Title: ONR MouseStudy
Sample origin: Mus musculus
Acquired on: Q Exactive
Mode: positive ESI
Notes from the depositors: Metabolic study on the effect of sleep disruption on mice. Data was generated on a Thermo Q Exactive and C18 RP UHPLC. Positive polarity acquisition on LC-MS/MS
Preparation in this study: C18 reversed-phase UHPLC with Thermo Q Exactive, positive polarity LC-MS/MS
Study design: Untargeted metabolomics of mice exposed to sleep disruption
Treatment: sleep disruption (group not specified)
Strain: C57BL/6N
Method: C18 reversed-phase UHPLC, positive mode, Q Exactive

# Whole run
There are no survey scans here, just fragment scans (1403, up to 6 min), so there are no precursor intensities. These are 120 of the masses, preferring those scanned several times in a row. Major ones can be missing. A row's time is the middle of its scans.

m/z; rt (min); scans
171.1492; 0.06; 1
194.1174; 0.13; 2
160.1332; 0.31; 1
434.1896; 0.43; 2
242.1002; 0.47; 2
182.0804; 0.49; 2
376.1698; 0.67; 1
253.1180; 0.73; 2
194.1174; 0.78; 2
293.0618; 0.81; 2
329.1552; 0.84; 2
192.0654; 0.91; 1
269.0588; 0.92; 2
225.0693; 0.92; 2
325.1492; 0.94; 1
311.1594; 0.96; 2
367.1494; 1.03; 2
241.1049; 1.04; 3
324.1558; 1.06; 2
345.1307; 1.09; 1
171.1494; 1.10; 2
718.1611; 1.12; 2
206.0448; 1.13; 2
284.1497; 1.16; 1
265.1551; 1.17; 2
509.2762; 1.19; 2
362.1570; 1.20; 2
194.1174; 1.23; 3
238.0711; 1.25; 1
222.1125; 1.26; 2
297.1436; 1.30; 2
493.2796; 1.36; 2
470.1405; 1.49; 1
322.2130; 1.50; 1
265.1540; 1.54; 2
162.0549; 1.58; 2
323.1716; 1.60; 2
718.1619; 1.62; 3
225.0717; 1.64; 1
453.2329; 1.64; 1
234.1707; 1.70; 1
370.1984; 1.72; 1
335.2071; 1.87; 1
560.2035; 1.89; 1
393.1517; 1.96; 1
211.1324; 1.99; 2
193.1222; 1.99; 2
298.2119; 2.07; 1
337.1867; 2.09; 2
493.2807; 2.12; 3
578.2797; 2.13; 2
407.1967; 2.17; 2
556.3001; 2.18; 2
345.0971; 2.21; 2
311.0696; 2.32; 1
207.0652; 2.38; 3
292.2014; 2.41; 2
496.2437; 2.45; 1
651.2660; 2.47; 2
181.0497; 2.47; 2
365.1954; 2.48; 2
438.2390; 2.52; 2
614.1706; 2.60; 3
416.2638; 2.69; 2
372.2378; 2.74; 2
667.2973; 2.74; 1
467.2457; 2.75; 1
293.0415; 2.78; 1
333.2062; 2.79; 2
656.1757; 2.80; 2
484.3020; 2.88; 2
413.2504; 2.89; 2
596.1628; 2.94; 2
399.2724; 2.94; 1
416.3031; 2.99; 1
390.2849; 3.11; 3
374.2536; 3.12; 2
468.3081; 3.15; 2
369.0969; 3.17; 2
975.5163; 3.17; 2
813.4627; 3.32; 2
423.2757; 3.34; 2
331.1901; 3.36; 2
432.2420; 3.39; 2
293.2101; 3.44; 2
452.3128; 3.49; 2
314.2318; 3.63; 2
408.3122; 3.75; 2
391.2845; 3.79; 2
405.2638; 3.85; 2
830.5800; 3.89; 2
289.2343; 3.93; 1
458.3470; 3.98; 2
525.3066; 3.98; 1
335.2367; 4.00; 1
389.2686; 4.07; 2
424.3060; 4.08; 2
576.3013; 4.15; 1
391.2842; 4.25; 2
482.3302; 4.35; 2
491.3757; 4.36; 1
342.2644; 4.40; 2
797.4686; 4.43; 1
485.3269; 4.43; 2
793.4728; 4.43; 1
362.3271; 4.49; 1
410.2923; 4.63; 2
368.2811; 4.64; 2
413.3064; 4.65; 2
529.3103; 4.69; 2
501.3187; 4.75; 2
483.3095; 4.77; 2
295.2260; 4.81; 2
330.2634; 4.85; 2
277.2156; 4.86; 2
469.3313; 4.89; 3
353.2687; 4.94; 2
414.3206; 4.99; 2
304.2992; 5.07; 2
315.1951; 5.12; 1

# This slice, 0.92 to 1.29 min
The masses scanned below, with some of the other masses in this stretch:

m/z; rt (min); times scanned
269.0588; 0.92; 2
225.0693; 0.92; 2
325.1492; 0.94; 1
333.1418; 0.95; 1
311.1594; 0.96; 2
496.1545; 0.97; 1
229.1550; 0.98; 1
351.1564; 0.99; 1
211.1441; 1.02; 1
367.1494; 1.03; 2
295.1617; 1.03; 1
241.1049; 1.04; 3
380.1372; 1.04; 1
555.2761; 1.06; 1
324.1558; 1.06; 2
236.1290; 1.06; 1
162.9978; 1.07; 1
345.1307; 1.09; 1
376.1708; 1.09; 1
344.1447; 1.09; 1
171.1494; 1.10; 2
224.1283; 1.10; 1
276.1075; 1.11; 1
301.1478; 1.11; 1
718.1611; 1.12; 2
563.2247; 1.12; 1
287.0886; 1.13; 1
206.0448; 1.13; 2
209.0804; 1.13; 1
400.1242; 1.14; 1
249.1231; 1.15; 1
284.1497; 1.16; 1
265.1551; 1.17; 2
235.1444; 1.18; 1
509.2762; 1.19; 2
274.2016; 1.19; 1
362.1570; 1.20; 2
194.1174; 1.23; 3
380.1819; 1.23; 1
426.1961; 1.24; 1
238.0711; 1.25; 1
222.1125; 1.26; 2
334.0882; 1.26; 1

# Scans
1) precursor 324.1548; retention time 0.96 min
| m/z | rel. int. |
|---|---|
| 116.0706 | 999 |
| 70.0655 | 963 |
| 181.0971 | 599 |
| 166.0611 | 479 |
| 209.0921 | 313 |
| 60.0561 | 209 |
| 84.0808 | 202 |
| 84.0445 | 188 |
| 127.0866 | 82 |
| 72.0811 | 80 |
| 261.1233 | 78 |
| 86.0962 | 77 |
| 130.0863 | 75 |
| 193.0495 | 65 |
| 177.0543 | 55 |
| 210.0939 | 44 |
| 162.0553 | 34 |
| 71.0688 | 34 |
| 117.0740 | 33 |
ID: Ion C15H22N3O5+, likely [M+H]+ of C15H21N3O5; structure open. (p = 0.93).
Chance of each structure:
0.23 O=C1CCC(C(=O)N2CCCC2C(=O)N2CCCC2C(=O)O)N1 as [M+H]+ (in silico)
0.05 Glu-Pro-Pro, NC(CCC(=O)O)C(=O)N1CCCC1C(=O)N1CCCC1C(=O)O as [M+H-H2O]+
0.72 not listed
Peaks:
70.0655 = C4H8N+
72.0811 = C4H10N+
84.0445 = C4H6NO+
84.0808 = C5H10N+
86.0962 = C5H12N+
116.0706 = C5H10NO2+
127.0866 = C6H11N2O+
130.0863 = C6H12NO2+
166.0611 = C7H8N3O2+
177.0543 = C10H9O3+
181.0971 = C9H13N2O2+
193.0495 = C10H9O4+
209.0921 = C10H13N2O3+
261.1233 = C14H17N2O3+ (loss of CH5NO2)

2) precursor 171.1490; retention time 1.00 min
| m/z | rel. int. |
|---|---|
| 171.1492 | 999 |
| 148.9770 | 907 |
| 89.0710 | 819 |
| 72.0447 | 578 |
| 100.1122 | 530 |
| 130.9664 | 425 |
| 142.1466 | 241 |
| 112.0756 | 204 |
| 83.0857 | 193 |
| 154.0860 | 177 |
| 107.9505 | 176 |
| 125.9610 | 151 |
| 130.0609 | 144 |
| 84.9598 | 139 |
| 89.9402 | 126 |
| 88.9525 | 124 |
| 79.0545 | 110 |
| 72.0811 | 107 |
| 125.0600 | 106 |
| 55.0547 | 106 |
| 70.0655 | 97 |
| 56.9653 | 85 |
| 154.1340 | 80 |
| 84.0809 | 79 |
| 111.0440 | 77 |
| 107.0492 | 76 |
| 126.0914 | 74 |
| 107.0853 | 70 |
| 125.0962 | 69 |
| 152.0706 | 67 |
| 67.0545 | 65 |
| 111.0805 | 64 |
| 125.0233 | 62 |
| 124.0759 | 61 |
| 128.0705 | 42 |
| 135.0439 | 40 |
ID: Ion C9H19N2O+, likely [M+H]+ of C9H18N2O; structure open. (p = 0.81).
Peaks:
55.0547 = C4H7+
67.0545 = C5H7+
70.0655 = C4H8N+
72.0447 = C3H6NO+ (loss of C6H13N)
72.0811 = C4H10N+ (loss of C5H9NO)
79.0545 = C6H7+
83.0857 = C6H11+ (loss of C3H8N2O)
84.0809 = C5H10N+ (loss of C4H9NO)
89.0710 = C3H9N2O+ (loss of C6H10)
100.1122 = C6H14N+ (loss of C3H5NO)
107.0853 = C8H11+
111.0805 = C7H11O+ (loss of C2H8N2)
112.0756 = C6H10NO+ (loss of C3H9N)
125.0962 = C8H13O+ (loss of CH6N2)
126.0914 = C7H12NO+ (loss of C2H7N)
171.1492 = C9H19N2O+ precursor

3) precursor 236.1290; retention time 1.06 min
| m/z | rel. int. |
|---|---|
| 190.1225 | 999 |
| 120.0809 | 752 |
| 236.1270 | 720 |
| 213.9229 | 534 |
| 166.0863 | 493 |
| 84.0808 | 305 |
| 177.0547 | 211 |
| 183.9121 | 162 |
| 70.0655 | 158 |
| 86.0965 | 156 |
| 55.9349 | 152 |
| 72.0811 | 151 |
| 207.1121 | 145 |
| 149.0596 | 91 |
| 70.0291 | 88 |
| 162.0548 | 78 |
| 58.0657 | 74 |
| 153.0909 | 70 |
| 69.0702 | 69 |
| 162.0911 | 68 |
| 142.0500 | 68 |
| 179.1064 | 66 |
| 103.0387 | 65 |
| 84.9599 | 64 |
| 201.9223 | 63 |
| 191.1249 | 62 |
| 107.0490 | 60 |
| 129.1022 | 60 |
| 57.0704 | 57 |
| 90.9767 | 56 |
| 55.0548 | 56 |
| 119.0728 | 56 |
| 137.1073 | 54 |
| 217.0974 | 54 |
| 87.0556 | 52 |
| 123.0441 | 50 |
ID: Ion C13H18NO3+, likely [M+H]+ of C13H17NO3; structure open. (p = 0.94). Likely class: Carboxylic acids and derivatives.
Chance of each structure for C13H17NO3 [M+H]+:
0.08 2-(2-methylpropanoylamino)-3-phenylpropanoic acid, CC(C)C(=O)NC(Cc1ccccc1)C(=O)O
0.06 CC(=O)C(C)NC(Cc1ccccc1)C(=O)O (in silico)
0.05 Phe-C4:0, CCCC(=O)NC(Cc1ccccc1)C(=O)O
0.81 not listed
Peaks:
55.0548 = C4H7+
57.0704 = C4H9+
58.0657 = C3H8N+
69.0702 = C5H9+
70.0291 = C3H4NO+
70.0655 = C4H8N+
72.0811 = C4H10N+
84.0808 = C5H10N+
86.0965 = C5H12N+
103.0387 = C4H7O3+
107.0490 = C7H7O+
120.0809 = C8H10N+
123.0441 = C7H7O2+
142.0500 = C6H8NO3+ (loss of C7H10)
149.0596 = C9H9O2+ (loss of C4H9NO)
153.0909 = C9H13O2+ (loss of C4H5NO)
162.0548 = C9H8NO2+ (loss of C4H10O)
162.0911 = C10H12NO+ (loss of C3H6O2)
166.0863 = C9H12NO2+ (loss of C4H6O)
177.0547 = C10H9O3+ (loss of C3H9N)
179.1064 = C11H15O2+ (loss of C2H3NO)
190.1225 = C12H16NO+ (loss of CH2O2)
236.1270 = C13H18NO3+ precursor

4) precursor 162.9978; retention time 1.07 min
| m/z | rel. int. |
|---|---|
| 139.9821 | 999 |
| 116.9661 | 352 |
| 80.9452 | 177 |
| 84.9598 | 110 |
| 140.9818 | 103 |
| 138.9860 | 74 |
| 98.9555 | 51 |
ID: Likely inorganic or metal-containing ion. (p = 0.80)

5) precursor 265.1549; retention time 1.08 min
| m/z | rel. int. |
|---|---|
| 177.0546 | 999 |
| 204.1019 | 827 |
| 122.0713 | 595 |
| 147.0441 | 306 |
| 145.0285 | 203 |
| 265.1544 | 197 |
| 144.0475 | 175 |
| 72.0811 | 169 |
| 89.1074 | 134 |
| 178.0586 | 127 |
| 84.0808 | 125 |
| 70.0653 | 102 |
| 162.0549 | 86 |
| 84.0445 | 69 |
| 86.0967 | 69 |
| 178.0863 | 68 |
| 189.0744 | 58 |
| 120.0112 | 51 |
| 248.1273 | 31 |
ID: [M+H]+ of C14H20N2O3; best candidate, uncertain: Feruloylputrescine, COc1cc(C=CC(=O)NCCCCN)ccc1O. (p = 0.62).
Chance of each structure for C14H20N2O3 [M+H]+:
0.62 Feruloylputrescine, COc1cc(C=CC(=O)NCCCCN)ccc1O
0.07 COc1ccc(C=CC(=O)NCCCCN)cc1O
0.31 not listed
Peaks:
70.0653 = C4H8N+
72.0811 = C4H10N+
84.0445 = C4H6NO+
84.0808 = C5H10N+
86.0967 = C5H12N+
89.1074 = C4H13N2+
145.0285 = C9H5O2+
147.0441 = C9H7O2+
162.0549 = C9H8NO2+
177.0546 = C10H9O3+ (loss of C4H12N2)
178.0863 = C10H12NO2+ (loss of C4H9NO)
204.1019 = C12H14NO2+ (loss of C2H7NO)
265.1544 = C14H21N2O3+ precursor

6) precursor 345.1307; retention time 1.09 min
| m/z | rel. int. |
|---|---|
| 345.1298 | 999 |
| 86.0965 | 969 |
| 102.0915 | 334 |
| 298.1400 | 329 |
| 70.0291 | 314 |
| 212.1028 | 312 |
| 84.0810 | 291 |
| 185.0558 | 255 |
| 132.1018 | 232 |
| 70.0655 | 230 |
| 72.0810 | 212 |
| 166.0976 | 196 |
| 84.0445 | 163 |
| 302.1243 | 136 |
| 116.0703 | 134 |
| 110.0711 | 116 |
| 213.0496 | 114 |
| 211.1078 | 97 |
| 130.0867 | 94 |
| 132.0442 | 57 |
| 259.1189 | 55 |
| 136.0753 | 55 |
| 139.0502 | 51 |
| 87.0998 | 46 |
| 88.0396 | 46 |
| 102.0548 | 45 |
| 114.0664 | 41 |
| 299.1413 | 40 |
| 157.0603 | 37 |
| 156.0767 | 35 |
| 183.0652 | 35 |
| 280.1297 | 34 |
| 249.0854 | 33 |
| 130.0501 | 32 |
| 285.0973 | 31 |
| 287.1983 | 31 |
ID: Losses from the precursor: HNCO to 302.1243. Fragments with one fitting formula: 139.0502 C6H7N2O2+, 130.0867 C6H12NO2+, 116.0703 C5H10NO2+, 110.0711 C5H8N3+, 86.0965 C5H12N+, 84.0810 C5H10N+, 84.0445 C4H6NO+, 72.0810 C4H10N+, 70.0655 C4H8N+, 70.0291 C3H4NO+. Often a marker: 86.0965 (leucine or isoleucine immonium), 84.0810 (lysine or pipecolate immonium), 84.0445 (glutamate or glutamine fragment); isomers are possible.

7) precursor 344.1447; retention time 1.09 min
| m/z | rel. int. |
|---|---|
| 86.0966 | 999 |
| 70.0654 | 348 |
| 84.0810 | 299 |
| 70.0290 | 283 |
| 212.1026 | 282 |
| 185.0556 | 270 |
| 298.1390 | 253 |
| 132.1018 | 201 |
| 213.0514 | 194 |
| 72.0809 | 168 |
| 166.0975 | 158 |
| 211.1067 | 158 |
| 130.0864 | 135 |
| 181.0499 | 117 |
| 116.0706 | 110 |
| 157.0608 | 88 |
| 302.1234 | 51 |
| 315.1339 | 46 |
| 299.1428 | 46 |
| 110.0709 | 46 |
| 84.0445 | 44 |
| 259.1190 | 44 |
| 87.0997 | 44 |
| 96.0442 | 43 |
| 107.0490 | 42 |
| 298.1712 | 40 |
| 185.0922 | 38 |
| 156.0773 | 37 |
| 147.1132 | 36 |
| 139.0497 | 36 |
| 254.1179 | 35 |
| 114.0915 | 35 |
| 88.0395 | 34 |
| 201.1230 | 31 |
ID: Ion C14H22N3O7+, likely [M+H]+ of C14H21N3O7; structure open. This scan alone may not settle the call. (p = 0.76).
Peaks:
70.0290 = C3H4NO+
70.0654 = C4H8N+
72.0809 = C4H10N+
84.0445 = C4H6NO+
84.0810 = C5H10N+
86.0966 = C5H12N+
96.0442 = C5H6NO+
107.0490 = C7H7O+
110.0709 = C5H8N3+
116.0706 = C5H10NO2+
130.0864 = C6H12NO2+
132.1018 = C6H14NO2+
157.0608 = C6H9N2O3+
166.0975 = C8H12N3O+
181.0499 = C9H9O4+
185.0556 = C7H9N2O4+
211.1067 = C10H15N2O3+
212.1026 = C9H14N3O3+
213.0514 = C8H9N2O5+
259.1190 = C12H19O6+ (loss of C2H3N3O)
298.1390 = C13H20N3O5+ (loss of CH2O2)
302.1234 = C13H20NO7+ (loss of CH2N2)

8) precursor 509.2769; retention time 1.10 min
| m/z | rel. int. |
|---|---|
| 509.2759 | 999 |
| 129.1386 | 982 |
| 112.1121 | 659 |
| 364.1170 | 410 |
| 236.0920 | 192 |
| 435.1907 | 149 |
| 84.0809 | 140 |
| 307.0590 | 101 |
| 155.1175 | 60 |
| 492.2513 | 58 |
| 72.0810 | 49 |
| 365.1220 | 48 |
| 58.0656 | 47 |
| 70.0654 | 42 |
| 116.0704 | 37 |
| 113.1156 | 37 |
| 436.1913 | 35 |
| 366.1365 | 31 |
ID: Ion C28H37N4O5+, likely [M+H]+ of C28H36N4O5; structure open. (p = 0.96).
Peaks:
58.0656 = C3H8N+
70.0654 = C4H8N+
72.0810 = C4H10N+
84.0809 = C5H10N+
112.1121 = C7H14N+
129.1386 = C7H17N2+
155.1175 = C8H15N2O+
236.0920 = C12H14NO4+
364.1170 = C21H18NO5+
435.1907 = C25H27N2O5+ (loss of C3H10N2)
492.2513 = C28H34N3O5+ (loss of NH3)
509.2759 = C28H37N4O5+ precursor

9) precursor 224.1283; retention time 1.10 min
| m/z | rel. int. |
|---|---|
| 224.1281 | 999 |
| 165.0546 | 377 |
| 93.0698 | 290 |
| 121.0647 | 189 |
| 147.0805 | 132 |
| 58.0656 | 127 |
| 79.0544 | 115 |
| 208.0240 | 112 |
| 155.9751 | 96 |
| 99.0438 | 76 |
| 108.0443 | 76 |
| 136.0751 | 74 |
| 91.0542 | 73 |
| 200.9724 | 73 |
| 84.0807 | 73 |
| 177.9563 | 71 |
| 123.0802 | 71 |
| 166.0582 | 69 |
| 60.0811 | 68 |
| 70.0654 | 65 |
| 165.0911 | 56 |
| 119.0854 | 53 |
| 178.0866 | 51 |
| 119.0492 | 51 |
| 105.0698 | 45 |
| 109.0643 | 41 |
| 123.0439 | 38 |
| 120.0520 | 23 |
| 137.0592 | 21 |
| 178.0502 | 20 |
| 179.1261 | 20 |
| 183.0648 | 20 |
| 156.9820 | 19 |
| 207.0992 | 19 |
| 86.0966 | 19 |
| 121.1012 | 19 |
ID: Best ion formula, uncertain: C12H18NO3+. (p = 0.83).
Peaks:
58.0656 = C3H8N+
60.0811 = C3H10N+
70.0654 = C4H8N+
79.0544 = C6H7+
84.0807 = C5H10N+
86.0966 = C5H12N+
91.0542 = C7H7+
93.0698 = C7H9+
99.0438 = C5H7O2+
105.0698 = C8H9+
108.0443 = C6H6NO+
109.0643 = C7H9O+
119.0492 = C8H7O+
119.0854 = C9H11+
121.0647 = C8H9O+
121.1012 = C9H13+
123.0439 = C7H7O2+
123.0802 = C8H11O+
136.0751 = C8H10NO+ (loss of C4H8O2)
137.0592 = C8H9O2+ (loss of C4H9NO)
147.0805 = C10H11O+ (loss of C2H7NO2)
165.0546 = C9H9O3+ (loss of C3H9N)
165.0911 = C10H13O2+ (loss of C2H5NO)
178.0866 = C10H12NO2+ (loss of C2H6O)
224.1281 = C12H18NO3+ precursor

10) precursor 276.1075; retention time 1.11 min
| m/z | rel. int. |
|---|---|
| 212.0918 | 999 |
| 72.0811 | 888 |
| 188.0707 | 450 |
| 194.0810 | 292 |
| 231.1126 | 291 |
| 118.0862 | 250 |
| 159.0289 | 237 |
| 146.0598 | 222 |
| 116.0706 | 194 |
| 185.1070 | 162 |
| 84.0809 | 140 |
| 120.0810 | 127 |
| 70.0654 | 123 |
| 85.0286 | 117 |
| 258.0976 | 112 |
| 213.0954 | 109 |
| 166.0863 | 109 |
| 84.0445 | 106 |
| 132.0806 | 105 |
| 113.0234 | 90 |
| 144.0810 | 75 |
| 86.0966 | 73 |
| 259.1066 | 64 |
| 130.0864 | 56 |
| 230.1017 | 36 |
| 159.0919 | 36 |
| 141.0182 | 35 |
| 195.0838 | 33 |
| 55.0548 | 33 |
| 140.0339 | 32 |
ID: Composition C11H18NO7+; not identified further. (p = 1.00).
Peaks:
70.0654 = C4H8N+
72.0811 = C4H10N+
84.0445 = C4H6NO+
84.0809 = C5H10N+
85.0286 = C4H5O2+
86.0966 = C5H12N+
113.0234 = C5H5O3+
116.0706 = C5H10NO2+
118.0862 = C5H12NO2+
120.0810 = C8H10N+
130.0864 = C6H12NO2+
132.0806 = C9H10N+
144.0810 = C10H10N+
146.0598 = C9H8NO+
159.0289 = C6H7O5+
166.0863 = C9H12NO2+
194.0810 = C10H12NO3+
212.0918 = C10H14NO4+ (loss of CH2O2 + H2O)
258.0976 = C11H16NO6+ (loss of H2O)

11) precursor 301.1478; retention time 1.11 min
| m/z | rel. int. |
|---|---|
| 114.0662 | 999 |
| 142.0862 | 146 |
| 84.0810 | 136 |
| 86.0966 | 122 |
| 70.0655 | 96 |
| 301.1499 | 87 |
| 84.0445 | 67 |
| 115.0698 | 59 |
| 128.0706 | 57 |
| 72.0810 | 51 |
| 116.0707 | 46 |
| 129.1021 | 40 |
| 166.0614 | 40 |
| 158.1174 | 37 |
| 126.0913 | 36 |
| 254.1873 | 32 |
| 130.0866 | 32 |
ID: Ion C12H21N4O5+, likely [M+H]+ of C12H20N4O5; structure open. (p = 0.84).
Peaks:
70.0655 = C4H8N+
72.0810 = C4H10N+
84.0445 = C4H6NO+
84.0810 = C5H10N+
86.0966 = C5H12N+
114.0662 = C4H8N3O+
128.0706 = C6H10NO2+
129.1021 = C6H13N2O+
142.0862 = C7H12NO2+
301.1499 = C12H21N4O5+ precursor

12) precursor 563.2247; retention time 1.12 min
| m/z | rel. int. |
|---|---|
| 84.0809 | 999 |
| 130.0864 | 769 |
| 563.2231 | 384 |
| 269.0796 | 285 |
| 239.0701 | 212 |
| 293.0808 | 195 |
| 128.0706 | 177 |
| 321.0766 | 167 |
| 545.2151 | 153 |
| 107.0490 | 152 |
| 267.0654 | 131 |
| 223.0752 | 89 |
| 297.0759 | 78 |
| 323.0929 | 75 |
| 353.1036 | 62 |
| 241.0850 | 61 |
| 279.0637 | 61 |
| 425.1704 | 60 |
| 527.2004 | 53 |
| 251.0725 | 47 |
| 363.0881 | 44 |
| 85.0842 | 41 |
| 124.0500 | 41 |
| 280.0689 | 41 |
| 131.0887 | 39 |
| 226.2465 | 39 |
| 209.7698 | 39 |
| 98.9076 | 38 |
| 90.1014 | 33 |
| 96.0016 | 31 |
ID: Ion C27H35N2O11+, likely [M+H]+ of C27H34N2O11; structure open. (p = 0.71).
Peaks:
84.0809 = C5H10N+
107.0490 = C7H7O+
128.0706 = C6H10NO2+
130.0864 = C6H12NO2+
223.0752 = C15H11O2+
239.0701 = C15H11O3+
241.0850 = C15H13O3+
267.0654 = C16H11O4+
269.0796 = C16H13O4+
279.0637 = C17H11O4+
293.0808 = C18H13O4+
297.0759 = C17H13O5+
323.0929 = C19H15O5+
353.1036 = C20H17O6+
425.1704 = C23H25N2O6+
527.2004 = C27H31N2O9+ (loss of 2 H2O)
545.2151 = C27H33N2O10+ (loss of H2O)
563.2231 = C27H35N2O11+ precursor

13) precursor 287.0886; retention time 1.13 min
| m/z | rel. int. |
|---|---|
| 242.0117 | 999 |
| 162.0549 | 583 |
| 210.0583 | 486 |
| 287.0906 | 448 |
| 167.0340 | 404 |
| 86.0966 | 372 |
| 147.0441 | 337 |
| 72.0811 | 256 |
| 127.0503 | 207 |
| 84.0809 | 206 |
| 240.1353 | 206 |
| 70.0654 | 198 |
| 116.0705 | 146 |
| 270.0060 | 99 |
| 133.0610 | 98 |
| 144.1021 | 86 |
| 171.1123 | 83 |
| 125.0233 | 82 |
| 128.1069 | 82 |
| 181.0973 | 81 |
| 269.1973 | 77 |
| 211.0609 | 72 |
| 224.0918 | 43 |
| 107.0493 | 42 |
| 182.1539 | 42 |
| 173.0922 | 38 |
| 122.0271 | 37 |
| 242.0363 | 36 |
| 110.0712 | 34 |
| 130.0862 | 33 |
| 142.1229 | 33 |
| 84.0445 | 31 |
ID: Fragments with one fitting formula: 127.0503 C5H7N2O2+, 116.0705 C5H10NO2+, 86.0966 C5H12N+, 84.0809 C5H10N+, 72.0811 C4H10N+, 70.0654 C4H8N+. Often a marker: 86.0966 (leucine or isoleucine immonium), 84.0809 (lysine or pipecolate immonium), 70.0654 (proline immonium); isomers are possible.

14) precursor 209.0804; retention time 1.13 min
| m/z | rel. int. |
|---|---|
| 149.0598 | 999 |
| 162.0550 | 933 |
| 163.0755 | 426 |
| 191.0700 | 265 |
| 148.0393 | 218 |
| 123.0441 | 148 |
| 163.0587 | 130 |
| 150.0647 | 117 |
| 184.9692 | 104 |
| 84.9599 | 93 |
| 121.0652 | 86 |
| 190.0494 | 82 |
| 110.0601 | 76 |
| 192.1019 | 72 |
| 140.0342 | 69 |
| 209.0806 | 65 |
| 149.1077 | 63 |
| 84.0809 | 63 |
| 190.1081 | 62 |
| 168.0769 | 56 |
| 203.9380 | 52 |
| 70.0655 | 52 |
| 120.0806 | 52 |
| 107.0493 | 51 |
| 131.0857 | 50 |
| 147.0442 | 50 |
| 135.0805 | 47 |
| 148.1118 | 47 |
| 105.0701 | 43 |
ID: Ion C11H13O4+, likely [M+H]+ of C11H12O4; structure open. (p = 0.72).
Chance of each structure for C11H12O4 [M+H]+:
0.25 5-(3,4-Dihydroxybenzyl)-4,5-dihydrofuran-2(3H)-one, O=C1CCC(Cc2ccc(O)c(O)c2)O1
0.08 5-(3',5'-dihydroxyphenyl)-gamma-valerolactone, O=C1CCC(Cc2cc(O)cc(O)c2)O1
0.67 not listed
Peaks:
105.0701 = C8H9+
107.0493 = C7H7O+
121.0652 = C8H9O+ (loss of C3H4O3)
123.0441 = C7H7O2+ (loss of C4H6O2)
131.0857 = C10H11+ (loss of CH2O4)
135.0805 = C9H11O+ (loss of C2H2O3)
147.0442 = C9H7O2+ (loss of C2H6O2)
149.0598 = C9H9O2+ (loss of C2H4O2)
163.0755 = C10H11O2+ (loss of CH2O2)
191.0700 = C11H11O3+ (loss of H2O)
209.0806 = C11H13O4+ precursor

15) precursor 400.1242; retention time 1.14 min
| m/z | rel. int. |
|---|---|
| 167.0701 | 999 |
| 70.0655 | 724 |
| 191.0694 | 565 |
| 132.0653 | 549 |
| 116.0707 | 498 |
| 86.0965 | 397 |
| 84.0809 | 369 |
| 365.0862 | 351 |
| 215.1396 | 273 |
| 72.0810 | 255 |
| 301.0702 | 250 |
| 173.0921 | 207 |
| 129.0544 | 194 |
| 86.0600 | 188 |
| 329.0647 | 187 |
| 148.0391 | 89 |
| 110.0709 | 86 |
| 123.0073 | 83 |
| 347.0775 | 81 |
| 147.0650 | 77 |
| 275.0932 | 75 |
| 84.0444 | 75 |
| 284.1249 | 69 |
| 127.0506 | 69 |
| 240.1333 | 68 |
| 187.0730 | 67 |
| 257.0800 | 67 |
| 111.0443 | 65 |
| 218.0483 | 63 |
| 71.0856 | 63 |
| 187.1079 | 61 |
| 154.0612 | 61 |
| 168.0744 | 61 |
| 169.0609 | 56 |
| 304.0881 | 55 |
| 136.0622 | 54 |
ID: Losses from the precursor: H2O + NH3 to 365.0862. Fragments with one fitting formula: 173.0921 C7H13N2O3+, 132.0653 C5H10NO3+, 116.0707 C5H10NO2+, 110.0709 C5H8N3+, 86.0965 C5H12N+, 86.0600 C4H8NO+, 84.0809 C5H10N+, 84.0444 C4H6NO+, 72.0810 C4H10N+, 71.0856 C5H11+, 70.0655 C4H8N+. Often a marker: 86.0965 (leucine or isoleucine immonium), 84.0809 (lysine or pipecolate immonium), 70.0655 (proline immonium); isomers are possible.

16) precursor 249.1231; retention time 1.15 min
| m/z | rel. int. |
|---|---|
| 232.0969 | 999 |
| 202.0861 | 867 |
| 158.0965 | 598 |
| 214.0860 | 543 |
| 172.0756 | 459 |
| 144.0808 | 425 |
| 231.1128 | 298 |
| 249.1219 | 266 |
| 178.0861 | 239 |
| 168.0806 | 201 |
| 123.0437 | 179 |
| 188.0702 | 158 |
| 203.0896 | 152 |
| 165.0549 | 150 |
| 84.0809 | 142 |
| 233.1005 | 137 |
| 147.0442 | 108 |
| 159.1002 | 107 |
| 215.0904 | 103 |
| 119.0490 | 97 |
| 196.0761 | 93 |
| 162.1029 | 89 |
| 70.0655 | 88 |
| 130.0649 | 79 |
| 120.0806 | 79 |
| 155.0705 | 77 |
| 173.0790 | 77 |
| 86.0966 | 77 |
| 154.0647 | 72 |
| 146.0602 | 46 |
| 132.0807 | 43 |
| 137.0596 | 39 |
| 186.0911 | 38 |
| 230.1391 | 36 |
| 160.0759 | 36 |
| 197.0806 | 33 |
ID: Composition C13H17N2O3+; not identified further. (p = 0.99).
Peaks:
70.0655 = C4H8N+
84.0809 = C5H10N+
86.0966 = C5H12N+
119.0490 = C8H7O+
120.0806 = C8H10N+
123.0437 = C7H7O2+
130.0649 = C9H8N+
132.0807 = C9H10N+
144.0808 = C10H10N+
146.0602 = C9H8NO+
147.0442 = C9H7O2+
154.0647 = C11H8N+
155.0705 = C8H11O3+ (loss of C5H6N2)
158.0965 = C11H12N+ (loss of C2H5NO3)
165.0549 = C9H9O3+ (loss of C4H8N2)
168.0806 = C12H10N+
172.0756 = C11H10NO+ (loss of C2H7NO2)
178.0861 = C10H12NO2+ (loss of C3H5NO)
188.0702 = C11H10NO2+ (loss of C2H7NO)
196.0761 = C13H10NO+ (loss of 2 H2O + NH3)
202.0861 = C12H12NO2+ (loss of CH5NO)
214.0860 = C13H12NO2+ (loss of H2O + NH3)
231.1128 = C13H15N2O2+ (loss of H2O)
232.0969 = C13H14NO3+ (loss of NH3)
249.1219 = C13H17N2O3+ precursor

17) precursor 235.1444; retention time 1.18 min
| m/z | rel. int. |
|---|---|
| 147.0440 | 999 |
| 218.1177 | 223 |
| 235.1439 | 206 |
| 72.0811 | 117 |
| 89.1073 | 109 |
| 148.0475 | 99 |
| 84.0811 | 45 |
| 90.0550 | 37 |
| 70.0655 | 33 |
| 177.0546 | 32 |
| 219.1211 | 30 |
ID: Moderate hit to Coumaroyl putrescin, NCCCCNC(=O)C=Cc1ccc(O)cc1; C13H18N2O2 as [M+H]+. The formula is firmer than the structure.
Peaks:
89.1073 = C4H13N2+
147.0440 = C9H7O2+ (loss of C4H12N2)
218.1177 = C13H16NO2+ (loss of NH3)
235.1439 = C13H19N2O2+ precursor

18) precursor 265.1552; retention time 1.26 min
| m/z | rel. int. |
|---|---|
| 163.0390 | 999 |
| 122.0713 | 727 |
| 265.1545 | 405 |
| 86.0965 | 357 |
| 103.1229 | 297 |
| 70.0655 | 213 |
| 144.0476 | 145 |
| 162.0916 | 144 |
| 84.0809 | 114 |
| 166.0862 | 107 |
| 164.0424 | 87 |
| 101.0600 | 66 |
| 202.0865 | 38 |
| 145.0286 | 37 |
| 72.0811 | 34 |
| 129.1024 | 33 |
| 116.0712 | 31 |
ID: Best ion formula, uncertain: C14H21N2O3+. (p = 0.58).
Peaks:
70.0655 = C4H8N+
84.0809 = C5H10N+
86.0965 = C5H12N+
101.0600 = C5H9O2+
103.1229 = C5H15N2+
162.0916 = C10H12NO+
163.0390 = C9H7O3+
166.0862 = C9H12NO2+ (loss of C5H9NO)
265.1545 = C14H21N2O3+ precursor

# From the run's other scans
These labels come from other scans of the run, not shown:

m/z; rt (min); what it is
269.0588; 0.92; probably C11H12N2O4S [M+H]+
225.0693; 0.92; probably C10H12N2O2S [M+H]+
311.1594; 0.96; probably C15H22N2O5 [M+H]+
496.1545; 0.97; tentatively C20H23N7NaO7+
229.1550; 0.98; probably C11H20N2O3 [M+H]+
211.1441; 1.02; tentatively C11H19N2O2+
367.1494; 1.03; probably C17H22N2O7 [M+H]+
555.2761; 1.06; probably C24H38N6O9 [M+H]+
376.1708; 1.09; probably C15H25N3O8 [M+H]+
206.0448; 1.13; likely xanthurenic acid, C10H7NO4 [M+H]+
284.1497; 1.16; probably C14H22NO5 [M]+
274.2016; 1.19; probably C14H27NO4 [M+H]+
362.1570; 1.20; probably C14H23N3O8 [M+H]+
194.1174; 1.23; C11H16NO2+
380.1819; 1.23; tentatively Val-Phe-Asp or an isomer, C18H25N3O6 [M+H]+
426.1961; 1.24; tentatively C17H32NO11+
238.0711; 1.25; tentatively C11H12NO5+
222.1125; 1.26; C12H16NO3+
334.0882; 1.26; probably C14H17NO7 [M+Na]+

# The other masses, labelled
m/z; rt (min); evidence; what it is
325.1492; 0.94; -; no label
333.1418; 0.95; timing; probably [M+Na]+ of the molecule that gives 311.1594 (C15H22N2O5)
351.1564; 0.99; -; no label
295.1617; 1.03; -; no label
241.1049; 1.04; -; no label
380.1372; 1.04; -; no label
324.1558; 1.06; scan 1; probably C15H21N3O5 [M+H]+
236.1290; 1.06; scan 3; probably C13H17NO3 [M+H]+
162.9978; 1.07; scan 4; probably an inorganic or metal-containing ion
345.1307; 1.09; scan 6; no label
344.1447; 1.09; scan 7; probably C14H21N3O7 [M+H]+
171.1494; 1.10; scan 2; probably C9H18N2O [M+H]+
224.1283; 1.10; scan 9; tentatively C12H18NO3+
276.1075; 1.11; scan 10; C11H18NO7+
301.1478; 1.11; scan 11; probably C12H20N4O5 [M+H]+
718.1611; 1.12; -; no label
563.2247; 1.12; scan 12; probably C27H34N2O11 [M+H]+
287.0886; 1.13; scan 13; no label
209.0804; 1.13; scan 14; probably C11H12O4 [M+H]+
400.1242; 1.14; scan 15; no label
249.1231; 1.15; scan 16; C13H17N2O3+
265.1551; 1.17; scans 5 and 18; tentatively Feruloylputrescine, C14H20N2O3 [M+H]+
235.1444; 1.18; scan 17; tentatively Coumaroyl putrescin or an isomer, C13H18N2O2 [M+H]+
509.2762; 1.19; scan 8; probably C28H36N4O5 [M+H]+

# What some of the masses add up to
- At 0.96 min, 2 masses probably come from one molecule, C15H22N2O5: 311.1594 [M+H]+ and 333.1418 [M+Na]+.